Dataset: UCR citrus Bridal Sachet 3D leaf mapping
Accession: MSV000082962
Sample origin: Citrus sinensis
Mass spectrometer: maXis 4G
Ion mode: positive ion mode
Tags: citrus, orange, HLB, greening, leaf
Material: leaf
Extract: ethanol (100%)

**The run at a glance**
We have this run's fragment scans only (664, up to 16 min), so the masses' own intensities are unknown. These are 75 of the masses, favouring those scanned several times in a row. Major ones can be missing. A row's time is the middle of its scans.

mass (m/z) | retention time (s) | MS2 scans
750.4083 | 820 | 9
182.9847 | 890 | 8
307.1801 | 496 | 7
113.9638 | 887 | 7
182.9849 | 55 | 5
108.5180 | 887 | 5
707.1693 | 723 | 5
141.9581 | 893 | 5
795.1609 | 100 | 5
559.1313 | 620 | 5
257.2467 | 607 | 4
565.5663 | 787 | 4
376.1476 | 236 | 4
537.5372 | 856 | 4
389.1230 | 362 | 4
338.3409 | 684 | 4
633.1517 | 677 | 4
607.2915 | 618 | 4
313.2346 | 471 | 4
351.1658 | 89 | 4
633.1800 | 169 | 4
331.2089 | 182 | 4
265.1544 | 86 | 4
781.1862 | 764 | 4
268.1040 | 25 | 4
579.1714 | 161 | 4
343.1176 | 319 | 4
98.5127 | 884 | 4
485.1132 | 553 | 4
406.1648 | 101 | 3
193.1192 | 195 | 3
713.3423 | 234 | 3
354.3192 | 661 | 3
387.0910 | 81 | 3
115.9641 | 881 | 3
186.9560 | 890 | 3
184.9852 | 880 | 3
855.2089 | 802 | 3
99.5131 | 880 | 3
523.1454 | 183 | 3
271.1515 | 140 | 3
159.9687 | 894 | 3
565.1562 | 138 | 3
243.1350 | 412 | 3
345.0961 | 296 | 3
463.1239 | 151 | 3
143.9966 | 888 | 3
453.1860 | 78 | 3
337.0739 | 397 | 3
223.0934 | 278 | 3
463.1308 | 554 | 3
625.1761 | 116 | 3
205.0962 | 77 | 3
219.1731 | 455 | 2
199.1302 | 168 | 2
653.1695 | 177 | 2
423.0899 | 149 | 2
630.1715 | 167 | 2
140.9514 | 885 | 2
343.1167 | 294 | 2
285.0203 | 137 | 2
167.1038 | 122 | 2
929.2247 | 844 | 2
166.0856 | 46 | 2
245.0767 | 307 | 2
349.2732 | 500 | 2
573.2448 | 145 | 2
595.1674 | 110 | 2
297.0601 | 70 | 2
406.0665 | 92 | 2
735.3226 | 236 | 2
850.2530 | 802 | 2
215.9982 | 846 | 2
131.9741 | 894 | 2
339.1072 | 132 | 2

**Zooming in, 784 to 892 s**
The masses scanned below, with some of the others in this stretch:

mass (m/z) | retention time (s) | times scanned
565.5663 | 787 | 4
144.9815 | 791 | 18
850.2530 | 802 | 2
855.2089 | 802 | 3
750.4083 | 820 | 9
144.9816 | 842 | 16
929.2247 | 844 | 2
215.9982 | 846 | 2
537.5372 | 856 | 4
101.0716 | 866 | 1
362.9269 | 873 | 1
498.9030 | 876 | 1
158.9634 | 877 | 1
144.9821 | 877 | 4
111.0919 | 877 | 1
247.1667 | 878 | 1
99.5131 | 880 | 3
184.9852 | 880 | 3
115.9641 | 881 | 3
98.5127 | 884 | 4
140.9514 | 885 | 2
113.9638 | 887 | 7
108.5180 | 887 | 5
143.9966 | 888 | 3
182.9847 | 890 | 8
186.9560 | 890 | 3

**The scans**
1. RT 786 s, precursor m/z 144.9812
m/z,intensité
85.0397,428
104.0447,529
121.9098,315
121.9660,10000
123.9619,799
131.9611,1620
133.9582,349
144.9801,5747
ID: Likely inorganic or metal-containing ion. Estimated probability 0.80.

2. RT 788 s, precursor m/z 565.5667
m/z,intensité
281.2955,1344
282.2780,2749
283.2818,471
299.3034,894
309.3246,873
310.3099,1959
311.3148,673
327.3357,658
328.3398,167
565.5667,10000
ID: Likely N-[2-(hexadecanoylamino)ethyl]octadecanamide, CCCCCCCCCCCCCCCCCC(=O)NCCNC(=O)CCCCCCCCCCCCCCC or a close isomer (C36H72N2O2, [M+H]+). Estimated probability 0.72.
Annotated peaks:
- m/z 281.2955 C18H37N2+
- m/z 282.2780 C18H36NO+
- m/z 299.3034 C18H39N2O+
- m/z 309.3246 C20H41N2+
- m/z 310.3099 C20H40NO+
- m/z 327.3357 C20H43N2O+
- m/z 565.5667 C36H73N2O2+ (precursor)

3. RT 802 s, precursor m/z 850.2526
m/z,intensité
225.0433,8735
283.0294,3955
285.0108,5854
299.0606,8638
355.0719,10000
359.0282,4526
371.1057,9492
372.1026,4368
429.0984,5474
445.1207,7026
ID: Likely siloxane background ion. Estimated probability 0.95.

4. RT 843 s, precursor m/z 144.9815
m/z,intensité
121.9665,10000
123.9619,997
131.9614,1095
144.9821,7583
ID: Likely inorganic or metal-containing ion. Estimated probability 0.80.

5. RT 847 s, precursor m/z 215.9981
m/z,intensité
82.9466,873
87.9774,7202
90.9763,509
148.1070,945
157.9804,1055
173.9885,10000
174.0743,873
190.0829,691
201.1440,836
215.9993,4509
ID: Likely inorganic or metal-containing ion. This scan alone may not settle the call. Estimated probability 0.78.

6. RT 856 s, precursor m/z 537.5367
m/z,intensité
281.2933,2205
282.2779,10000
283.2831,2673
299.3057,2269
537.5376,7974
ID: Tentatively N-[2-(hexadecanoylamino)ethyl]hexadecanamide, CCCCCCCCCCCCCCCC(=O)NCCNC(=O)CCCCCCCCCCCCCCC or a related isomer (C34H68N2O2, [M+H]+). Estimated probability 0.63. Class: Fatty Acyls.
Annotated peaks:
- m/z 281.2933 C18H37N2+
- m/z 282.2779 C18H36NO+
- m/z 299.3057 C18H39N2O+
- m/z 537.5376 C34H69N2O2+ (precursor)

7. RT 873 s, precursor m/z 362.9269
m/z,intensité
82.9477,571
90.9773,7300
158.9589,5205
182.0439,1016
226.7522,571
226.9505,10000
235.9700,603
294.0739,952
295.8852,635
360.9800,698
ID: Likely salt cluster ion. Estimated probability 0.80.

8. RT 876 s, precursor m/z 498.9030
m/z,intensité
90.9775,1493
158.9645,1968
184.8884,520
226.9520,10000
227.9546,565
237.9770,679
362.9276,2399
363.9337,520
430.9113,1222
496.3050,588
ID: Likely salt cluster ion. Estimated probability 0.80.

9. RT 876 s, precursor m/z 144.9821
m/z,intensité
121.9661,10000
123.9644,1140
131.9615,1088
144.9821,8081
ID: Likely inorganic or metal-containing ion. Estimated probability 0.80.

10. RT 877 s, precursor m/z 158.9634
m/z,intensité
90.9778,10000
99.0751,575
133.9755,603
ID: Likely salt cluster ion. This scan alone may not settle the call. Estimated probability 0.95.

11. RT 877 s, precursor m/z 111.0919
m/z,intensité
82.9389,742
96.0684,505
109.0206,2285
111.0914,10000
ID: Tentative composition C6H11N2+.

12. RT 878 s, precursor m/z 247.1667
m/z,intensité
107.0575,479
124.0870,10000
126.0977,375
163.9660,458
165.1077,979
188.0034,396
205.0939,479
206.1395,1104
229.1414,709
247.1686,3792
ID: Composition C12H19N6+; not identified further. This scan alone may not settle the call. Estimated probability 0.97.
Annotated peaks:
- m/z 124.0870 C6H10N3+ (loss of C6H9N3)
- m/z 206.1395 C10H16N5+ (loss of C2H3N)
- m/z 247.1686 C12H19N6+ (precursor)

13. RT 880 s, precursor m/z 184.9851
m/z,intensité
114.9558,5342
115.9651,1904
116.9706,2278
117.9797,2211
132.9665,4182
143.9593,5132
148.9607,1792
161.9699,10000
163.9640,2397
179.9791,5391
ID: Likely inorganic or metal-containing ion. Estimated probability 0.80.

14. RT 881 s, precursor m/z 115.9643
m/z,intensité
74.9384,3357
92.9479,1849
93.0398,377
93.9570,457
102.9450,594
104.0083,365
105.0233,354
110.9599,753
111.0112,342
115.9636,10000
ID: Likely inorganic or metal-containing ion. Estimated probability 0.80.

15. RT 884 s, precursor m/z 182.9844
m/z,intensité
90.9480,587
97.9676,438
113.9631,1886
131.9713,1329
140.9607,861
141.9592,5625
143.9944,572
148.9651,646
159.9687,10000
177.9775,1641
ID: Likely inorganic or metal-containing ion. Estimated probability 0.80.

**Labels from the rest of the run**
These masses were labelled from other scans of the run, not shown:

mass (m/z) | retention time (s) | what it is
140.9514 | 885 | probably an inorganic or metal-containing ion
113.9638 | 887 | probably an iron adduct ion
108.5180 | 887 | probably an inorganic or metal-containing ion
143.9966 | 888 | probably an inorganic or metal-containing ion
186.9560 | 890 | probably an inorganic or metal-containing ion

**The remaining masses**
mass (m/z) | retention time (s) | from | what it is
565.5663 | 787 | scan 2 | likely N-[2-(hexadecanoylamino)ethyl]octadecanamide or an isomer, C36H72N2O2 [M+H]+, usually a lab contaminant
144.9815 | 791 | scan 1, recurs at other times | probably an inorganic or metal-containing ion (perhaps background, or a peak's tail)
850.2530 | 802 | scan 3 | probably a siloxane background ion
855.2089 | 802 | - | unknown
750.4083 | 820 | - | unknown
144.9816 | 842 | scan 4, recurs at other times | probably an inorganic or metal-containing ion (perhaps background, or a peak's tail)
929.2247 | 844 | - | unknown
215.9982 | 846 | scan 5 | probably an inorganic or metal-containing ion
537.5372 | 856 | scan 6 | tentatively N-[2-(hexadecanoylamino)ethyl]hexadecanamide or an isomer, C34H68N2O2 [M+H]+, usually a lab contaminant
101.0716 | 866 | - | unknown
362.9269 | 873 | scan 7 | probably a salt cluster ion
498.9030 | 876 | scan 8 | probably a salt cluster ion
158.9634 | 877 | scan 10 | probably a salt cluster ion
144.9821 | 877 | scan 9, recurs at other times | probably an inorganic or metal-containing ion (perhaps background, or a peak's tail)
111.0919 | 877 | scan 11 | tentatively C6H11N2+
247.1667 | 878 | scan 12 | probably C12H19N6+
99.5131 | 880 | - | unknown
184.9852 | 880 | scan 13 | probably an inorganic or metal-containing ion
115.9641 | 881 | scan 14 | probably an inorganic or metal-containing ion
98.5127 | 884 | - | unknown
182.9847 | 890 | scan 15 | probably an inorganic or metal-containing ion